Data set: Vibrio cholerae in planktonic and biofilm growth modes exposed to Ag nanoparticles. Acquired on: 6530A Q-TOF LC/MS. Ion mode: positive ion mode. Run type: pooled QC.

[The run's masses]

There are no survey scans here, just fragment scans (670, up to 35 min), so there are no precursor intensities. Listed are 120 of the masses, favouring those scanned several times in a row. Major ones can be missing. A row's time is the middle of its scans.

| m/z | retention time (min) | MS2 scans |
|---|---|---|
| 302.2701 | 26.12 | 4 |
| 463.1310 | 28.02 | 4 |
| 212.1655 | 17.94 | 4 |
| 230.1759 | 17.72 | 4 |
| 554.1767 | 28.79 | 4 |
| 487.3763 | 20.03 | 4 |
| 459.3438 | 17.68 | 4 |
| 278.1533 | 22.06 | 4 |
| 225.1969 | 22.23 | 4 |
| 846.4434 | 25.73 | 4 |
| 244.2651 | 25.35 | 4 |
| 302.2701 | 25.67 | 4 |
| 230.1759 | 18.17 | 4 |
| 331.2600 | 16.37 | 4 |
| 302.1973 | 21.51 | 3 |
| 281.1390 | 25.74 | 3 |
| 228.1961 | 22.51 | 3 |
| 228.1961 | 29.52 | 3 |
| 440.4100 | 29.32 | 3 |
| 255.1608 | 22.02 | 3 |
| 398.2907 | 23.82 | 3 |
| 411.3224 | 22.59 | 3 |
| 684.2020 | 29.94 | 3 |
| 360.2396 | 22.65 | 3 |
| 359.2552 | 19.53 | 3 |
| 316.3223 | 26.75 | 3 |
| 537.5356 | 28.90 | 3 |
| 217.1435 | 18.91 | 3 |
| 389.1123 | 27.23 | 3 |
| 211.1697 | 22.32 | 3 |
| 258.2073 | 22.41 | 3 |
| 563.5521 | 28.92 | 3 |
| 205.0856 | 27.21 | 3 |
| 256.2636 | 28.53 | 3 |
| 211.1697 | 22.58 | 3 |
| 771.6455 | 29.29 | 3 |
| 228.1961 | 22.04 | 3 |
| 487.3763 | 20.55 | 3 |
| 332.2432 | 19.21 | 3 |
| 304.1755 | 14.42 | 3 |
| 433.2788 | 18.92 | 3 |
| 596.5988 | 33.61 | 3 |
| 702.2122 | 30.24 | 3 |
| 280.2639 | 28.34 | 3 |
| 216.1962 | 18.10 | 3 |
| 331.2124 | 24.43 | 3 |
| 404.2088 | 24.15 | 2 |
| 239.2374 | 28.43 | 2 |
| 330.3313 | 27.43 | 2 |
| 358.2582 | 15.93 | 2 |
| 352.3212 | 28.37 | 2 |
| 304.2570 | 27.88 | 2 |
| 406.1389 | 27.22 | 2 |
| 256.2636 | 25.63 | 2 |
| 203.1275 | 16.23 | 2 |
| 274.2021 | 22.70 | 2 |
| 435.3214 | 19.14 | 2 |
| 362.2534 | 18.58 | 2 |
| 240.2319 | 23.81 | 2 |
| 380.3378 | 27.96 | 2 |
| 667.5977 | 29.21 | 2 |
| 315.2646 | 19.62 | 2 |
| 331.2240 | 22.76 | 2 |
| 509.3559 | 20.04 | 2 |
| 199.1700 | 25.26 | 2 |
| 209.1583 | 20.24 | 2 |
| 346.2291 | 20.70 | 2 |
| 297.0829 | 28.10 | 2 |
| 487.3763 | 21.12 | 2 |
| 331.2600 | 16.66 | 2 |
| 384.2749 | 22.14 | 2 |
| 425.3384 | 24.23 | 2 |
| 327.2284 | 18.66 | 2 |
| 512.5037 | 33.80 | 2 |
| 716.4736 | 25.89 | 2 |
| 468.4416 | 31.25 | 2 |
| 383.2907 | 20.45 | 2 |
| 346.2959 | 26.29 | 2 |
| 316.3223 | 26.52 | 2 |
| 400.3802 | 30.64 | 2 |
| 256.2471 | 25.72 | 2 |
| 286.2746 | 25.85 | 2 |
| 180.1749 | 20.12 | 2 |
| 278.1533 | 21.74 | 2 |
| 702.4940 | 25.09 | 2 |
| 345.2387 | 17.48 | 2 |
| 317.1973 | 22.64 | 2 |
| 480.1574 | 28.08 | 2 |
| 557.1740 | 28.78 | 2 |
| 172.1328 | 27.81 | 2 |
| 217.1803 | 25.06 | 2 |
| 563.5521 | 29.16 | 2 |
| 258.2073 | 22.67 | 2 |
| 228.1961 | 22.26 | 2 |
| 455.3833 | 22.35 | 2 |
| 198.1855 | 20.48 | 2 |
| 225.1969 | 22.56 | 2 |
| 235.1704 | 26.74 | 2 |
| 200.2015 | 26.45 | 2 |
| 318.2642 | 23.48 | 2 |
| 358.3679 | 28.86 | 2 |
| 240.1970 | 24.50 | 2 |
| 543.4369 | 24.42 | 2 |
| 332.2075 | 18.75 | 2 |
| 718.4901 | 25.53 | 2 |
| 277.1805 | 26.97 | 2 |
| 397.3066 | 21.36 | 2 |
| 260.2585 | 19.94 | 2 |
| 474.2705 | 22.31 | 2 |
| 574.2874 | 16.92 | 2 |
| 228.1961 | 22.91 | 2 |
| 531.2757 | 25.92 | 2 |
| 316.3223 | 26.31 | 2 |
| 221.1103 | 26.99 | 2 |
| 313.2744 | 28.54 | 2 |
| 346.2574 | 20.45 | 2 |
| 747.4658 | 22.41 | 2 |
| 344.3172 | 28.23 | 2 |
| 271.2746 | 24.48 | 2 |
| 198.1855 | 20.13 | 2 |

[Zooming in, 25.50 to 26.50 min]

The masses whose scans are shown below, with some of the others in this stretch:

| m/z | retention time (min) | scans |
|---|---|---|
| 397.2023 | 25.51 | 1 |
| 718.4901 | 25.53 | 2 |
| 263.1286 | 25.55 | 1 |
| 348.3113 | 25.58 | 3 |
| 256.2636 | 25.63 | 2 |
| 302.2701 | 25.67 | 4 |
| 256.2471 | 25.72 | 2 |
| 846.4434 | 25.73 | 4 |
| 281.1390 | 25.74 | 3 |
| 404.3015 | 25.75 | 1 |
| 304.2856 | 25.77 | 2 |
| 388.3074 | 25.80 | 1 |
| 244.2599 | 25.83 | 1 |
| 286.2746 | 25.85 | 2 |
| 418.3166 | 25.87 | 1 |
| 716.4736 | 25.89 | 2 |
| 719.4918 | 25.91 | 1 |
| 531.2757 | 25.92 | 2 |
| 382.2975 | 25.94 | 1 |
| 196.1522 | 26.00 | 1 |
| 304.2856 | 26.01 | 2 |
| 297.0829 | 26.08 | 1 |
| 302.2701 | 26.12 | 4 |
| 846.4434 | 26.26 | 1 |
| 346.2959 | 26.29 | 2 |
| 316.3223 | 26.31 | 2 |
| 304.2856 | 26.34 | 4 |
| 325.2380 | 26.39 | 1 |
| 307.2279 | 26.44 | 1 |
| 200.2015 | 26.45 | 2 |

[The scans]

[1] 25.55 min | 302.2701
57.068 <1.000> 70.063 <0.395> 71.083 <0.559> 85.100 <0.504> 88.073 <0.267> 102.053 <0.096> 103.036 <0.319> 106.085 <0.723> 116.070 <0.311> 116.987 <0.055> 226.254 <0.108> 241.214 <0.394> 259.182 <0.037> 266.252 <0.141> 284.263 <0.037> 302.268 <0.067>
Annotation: Composition C17H36NO3+; not identified further. A better scan would help confirm this. Much of the strong signal is not assigned to this ion.

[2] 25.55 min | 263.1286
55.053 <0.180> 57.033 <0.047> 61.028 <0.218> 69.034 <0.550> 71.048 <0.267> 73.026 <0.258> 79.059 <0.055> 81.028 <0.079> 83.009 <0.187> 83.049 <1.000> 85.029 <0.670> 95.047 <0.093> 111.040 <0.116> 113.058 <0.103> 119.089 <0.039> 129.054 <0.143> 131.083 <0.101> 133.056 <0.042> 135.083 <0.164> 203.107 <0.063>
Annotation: Composition C15H19O4+; not identified further.
Peak formulas, by exact mass:
- 55.053: C4H7+
- 57.033: C3H5O+
- 61.028: C2H5O2+
- 69.034: C4H5O+
- 83.049: C5H7O+
- 85.029: C4H5O2+
- 129.054: C6H9O3+
- 203.107: C13H15O2+ loss of C2H4O2

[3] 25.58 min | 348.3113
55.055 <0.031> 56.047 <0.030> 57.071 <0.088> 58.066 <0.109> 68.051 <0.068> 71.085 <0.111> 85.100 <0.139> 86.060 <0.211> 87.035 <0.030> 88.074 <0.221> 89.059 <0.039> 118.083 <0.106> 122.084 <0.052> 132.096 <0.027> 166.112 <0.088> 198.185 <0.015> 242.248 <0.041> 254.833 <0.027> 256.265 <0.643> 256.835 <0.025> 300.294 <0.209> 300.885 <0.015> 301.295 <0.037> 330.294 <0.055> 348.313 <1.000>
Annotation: By mass alone: 89.059 C4H9O2+, 86.060 C4H8NO+, 71.085 C5H11+, 58.066 C3H8N+. No confident formula. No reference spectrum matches.

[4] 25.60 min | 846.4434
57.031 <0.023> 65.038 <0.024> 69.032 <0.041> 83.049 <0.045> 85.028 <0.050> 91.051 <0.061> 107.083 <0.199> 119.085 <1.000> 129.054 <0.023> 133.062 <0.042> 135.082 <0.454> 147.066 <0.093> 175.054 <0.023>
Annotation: By mass alone: 119.085 C9H11+, 85.028 C4H5O2+. No confident formula. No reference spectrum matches.

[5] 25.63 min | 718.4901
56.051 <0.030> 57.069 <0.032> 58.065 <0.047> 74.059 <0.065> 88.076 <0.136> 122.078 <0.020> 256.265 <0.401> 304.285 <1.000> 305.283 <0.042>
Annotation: By mass alone: 88.076 C4H10NO+, 74.059 C3H8NO+. No confident formula. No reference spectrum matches.

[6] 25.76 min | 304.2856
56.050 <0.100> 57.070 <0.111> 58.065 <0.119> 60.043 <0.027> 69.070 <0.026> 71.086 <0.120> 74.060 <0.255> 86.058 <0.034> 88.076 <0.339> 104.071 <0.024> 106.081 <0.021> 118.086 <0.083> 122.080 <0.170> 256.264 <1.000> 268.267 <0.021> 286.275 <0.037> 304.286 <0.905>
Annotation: Tentative formulas, best first: C17H38NO3+ 0.89. Under C17H38NO3+: fragments: 256.264 C16H34NO+, 122.080 C4H12NO3+, 118.086 C5H12NO2+, 88.076 C4H10NO+, 74.060 C3H8NO+, 71.086 C5H11+, 58.065 C3H8N+, 57.070 C4H9+, 56.050 C3H6N+. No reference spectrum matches. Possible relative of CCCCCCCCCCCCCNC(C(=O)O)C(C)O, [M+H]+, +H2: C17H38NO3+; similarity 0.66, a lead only.

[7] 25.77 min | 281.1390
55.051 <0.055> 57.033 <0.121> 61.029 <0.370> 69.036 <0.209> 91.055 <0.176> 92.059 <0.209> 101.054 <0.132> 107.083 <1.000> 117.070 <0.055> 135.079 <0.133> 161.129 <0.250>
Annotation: Tentative composition C15H21O5+. Much of the strong signal is not assigned to this ion.

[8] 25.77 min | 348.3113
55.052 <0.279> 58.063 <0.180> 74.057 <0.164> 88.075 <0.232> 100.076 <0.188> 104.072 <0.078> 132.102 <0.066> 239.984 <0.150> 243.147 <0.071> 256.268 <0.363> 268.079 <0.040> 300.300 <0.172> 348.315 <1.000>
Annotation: By mass alone: 132.102 C6H14NO2+, 100.076 C5H10NO+, 88.075 C4H10NO+. No confident formula. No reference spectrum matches.

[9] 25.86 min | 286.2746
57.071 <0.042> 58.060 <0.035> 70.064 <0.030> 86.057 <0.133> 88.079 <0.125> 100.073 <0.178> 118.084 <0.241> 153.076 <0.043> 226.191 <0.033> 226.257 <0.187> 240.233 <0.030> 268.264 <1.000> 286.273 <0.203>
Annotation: Likely formula C17H35NO2 ([M+H]+, ion C17H36NO2+). A better scan would help confirm this.
Peak formulas, by exact mass:
- 268.264: C17H34NO+ loss of H2O
- 286.273: C17H36NO2+ precursor
Ranked candidates for C17H35NO2 [M+H]+:
- 13-morpholin-4-yltridecan-1-ol, OCCCCCCCCCCCCCN1CCOCC1, p=0.34
- none of these, p=0.66

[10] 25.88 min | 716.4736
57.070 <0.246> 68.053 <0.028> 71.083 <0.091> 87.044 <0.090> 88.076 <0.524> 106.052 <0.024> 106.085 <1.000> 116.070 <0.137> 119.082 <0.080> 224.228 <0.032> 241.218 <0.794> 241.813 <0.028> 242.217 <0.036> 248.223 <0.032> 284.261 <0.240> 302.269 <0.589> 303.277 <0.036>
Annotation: By mass alone: 116.070 C5H10NO2+, 106.085 C4H12NO2+, 88.076 C4H10NO+, 87.044 C4H7O2+, 57.070 C4H9+. No confident formula. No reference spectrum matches.

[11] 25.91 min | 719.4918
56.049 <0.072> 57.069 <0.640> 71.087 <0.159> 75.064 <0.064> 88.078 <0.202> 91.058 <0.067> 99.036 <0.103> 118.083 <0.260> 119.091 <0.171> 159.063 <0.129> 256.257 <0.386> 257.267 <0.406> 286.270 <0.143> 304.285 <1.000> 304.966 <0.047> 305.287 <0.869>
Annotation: By mass alone: 57.069 C4H9+, 56.049 C3H6N+. No confident formula. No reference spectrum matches.

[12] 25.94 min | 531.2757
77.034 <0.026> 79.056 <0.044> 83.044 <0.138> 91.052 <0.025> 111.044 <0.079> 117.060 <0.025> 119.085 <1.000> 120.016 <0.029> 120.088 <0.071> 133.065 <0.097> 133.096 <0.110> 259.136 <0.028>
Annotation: By mass alone: 133.096 C5H13N2O2+, 119.085 C9H11+. No confident formula. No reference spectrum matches.

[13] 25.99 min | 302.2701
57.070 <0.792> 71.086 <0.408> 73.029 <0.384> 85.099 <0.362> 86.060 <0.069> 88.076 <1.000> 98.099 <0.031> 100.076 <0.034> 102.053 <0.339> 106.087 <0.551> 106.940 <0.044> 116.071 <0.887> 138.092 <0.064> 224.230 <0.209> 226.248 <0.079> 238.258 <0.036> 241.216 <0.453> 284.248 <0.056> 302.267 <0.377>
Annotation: Likely formula C17H35NO3 ([M+H]+, ion C17H36NO3+).
Peak formulas, by exact mass:
- 57.070: C4H9+
- 71.086: C5H11+
- 86.060: C4H8NO+
- 88.076: C4H10NO+
- 106.087: C4H12NO2+
- 116.071: C5H10NO2+
- 241.216: C15H29O2+ loss of C2H7NO
- 302.267: C17H36NO3+ precursor
Ranked candidates for C17H35NO3 [M+H]+:
- CCCCCCCCCCCCCNC(C(=O)O)C(C)O, p=0.16
- N,N-bis(2-hydroxyethyl)tridecanamide, CCCCCCCCCCCCC(=O)N(CCO)CCO, p=0.06
- none of these, p=0.78

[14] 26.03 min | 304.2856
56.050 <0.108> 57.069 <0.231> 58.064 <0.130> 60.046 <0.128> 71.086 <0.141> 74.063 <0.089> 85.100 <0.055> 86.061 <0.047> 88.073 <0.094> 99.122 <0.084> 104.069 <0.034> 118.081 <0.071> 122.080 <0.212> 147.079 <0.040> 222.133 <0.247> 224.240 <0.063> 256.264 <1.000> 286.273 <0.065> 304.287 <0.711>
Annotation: Tentative formulas, best first: C17H38NO3+ 0.75. If right, neutral C17H37NO3, [M+H]+. Under C17H38NO3+: fragments: 286.273 C17H36NO2+, 256.264 C16H34NO+, 86.061 C4H8NO+, 85.100 C6H13+, 71.086 C5H11+, 58.064 C3H8N+, 57.069 C4H9+, 56.050 C3H6N+. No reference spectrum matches.

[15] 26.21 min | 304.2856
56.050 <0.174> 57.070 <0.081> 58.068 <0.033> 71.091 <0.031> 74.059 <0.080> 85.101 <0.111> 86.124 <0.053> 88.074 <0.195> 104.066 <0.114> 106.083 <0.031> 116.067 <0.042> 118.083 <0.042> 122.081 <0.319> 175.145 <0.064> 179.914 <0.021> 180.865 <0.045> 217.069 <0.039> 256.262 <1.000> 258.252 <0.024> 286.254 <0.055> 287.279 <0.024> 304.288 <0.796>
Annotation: Tentative formulas, best first: C17H38NO3+ 0.55. Under C17H38NO3+: peaks explained: 256.262 C16H34NO+, 122.081 C4H12NO3+, 85.101 C6H13+, 74.059 C3H8NO+, 57.070 C4H9+, 56.050 C3H6N+. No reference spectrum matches.

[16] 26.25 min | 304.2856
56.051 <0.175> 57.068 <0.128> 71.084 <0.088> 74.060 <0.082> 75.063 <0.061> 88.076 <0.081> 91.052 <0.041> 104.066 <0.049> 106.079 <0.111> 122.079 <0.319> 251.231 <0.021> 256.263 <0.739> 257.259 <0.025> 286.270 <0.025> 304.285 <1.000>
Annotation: Likely formula C17H37NO3 ([M+H]+, ion C17H38NO3+). A better scan would help confirm this.
Peak formulas, by exact mass:
- 71.084: C5H11+
- 74.060: C3H8NO+
- 88.076: C4H10NO+
- 256.263: C16H34NO+ loss of CH4O2
- 304.285: C17H38NO3+ precursor

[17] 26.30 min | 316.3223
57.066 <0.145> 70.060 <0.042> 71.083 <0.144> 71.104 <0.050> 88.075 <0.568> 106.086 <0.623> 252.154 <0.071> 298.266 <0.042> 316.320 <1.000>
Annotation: Likely formula C19H41NO2 ([M+H]+, ion C19H42NO2+). A better scan would help confirm this.
Peak formulas, by exact mass:
- 88.075: C4H10NO+
- 106.086: C4H12NO2+
- 316.320: C19H42NO2+ precursor
Ranked candidates:
- 2-[2-hydroxyethyl(pentadecyl)amino]ethanol, CCCCCCCCCCCCCCCN(CCO)CCO as [M+H]+, p=0.25
- FA 19:0, CCCCCCCCCCCCCCCCCCC(=O)O as [M+NH4]+, p=0.11
- Methyl stearate, CCCCCCCCCCCCCCCCCC(=O)OC as [M+NH4]+, p=0.09
- none of these, p=0.55

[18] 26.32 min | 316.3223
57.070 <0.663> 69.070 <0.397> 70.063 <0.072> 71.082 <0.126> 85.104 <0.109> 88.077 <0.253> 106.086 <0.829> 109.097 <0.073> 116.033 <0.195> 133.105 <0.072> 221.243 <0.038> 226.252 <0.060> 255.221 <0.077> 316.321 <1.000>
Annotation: Likely formula C19H41NO2 ([M+H]+, ion C19H42NO2+). A better scan would help confirm this.
Peak formulas, by exact mass:
- 57.070: C4H9+
- 69.070: C5H9+
- 106.086: C4H12NO2+
- 226.252: C15H32N+ loss of C4H10O2
- 316.321: C19H42NO2+ precursor
Ranked candidates:
- 2-[2-hydroxyethyl(pentadecyl)amino]ethanol, CCCCCCCCCCCCCCCN(CCO)CCO as [M+H]+, p=0.25
- FA 19:0, CCCCCCCCCCCCCCCCCCC(=O)O as [M+NH4]+, p=0.11
- Methyl stearate, CCCCCCCCCCCCCCCCCC(=O)OC as [M+NH4]+, p=0.09
- none of these, p=0.55

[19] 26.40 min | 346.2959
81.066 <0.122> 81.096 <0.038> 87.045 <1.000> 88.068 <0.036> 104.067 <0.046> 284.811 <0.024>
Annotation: Tentative composition C19H40NO4+. A better scan would help confirm this.

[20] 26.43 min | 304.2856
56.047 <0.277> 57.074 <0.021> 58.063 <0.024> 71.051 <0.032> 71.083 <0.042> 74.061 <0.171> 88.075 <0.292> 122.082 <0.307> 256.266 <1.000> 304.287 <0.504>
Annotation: By mass alone: 88.075 C4H10NO+, 74.061 C3H8NO+. No confident formula. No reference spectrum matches.

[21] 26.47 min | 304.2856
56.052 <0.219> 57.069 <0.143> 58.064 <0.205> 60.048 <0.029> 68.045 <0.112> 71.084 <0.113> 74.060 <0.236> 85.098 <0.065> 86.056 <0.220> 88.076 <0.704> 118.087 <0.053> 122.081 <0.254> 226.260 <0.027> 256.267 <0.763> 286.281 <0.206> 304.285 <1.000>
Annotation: Tentative composition C17H38NO3+. A better scan would help confirm this.
Peak formulas, by exact mass:
- 57.069: C4H9+
- 58.064: C3H8N+
- 71.084: C5H11+
- 74.060: C3H8NO+
- 88.076: C4H10NO+
- 122.081: C4H12NO3+
- 304.285: C17H38NO3+ precursor

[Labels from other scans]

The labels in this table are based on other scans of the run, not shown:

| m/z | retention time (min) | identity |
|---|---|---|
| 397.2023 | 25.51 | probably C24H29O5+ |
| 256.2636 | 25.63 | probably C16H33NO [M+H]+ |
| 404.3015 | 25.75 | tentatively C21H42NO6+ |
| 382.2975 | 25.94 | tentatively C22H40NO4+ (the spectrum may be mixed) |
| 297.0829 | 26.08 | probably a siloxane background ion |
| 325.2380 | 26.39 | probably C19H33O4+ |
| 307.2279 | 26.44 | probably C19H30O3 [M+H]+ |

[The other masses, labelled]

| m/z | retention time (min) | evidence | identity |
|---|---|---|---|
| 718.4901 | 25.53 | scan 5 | unlabelled |
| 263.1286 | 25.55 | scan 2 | C15H19O4+ |
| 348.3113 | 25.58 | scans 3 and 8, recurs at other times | unlabelled (perhaps background, or a peak's tail) |
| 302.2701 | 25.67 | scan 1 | probably C17H36NO3+ (the spectrum may be mixed) |
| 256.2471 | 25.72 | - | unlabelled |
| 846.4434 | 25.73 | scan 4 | unlabelled |
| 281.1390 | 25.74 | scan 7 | tentatively C15H21O5+ (the spectrum may be mixed) |
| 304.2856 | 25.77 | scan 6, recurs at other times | unlabelled (perhaps background, or a peak's tail) |
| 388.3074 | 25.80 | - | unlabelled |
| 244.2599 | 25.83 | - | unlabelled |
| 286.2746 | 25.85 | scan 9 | probably C17H35NO2 [M+H]+ |
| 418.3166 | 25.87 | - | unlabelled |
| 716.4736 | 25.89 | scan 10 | unlabelled |
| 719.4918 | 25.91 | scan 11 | unlabelled |
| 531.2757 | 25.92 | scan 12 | unlabelled |
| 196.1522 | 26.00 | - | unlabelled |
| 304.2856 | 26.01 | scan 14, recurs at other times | unlabelled (perhaps background, or a peak's tail) |
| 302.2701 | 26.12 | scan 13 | probably C17H35NO3 [M+H]+ |
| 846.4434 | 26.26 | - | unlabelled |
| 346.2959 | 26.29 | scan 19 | tentatively C19H40NO4+ |
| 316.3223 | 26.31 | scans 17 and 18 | probably C19H41NO2 [M+H]+ |
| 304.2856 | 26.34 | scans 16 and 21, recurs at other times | probably C17H37NO3 [M+H]+ (perhaps background, or a peak's tail) |
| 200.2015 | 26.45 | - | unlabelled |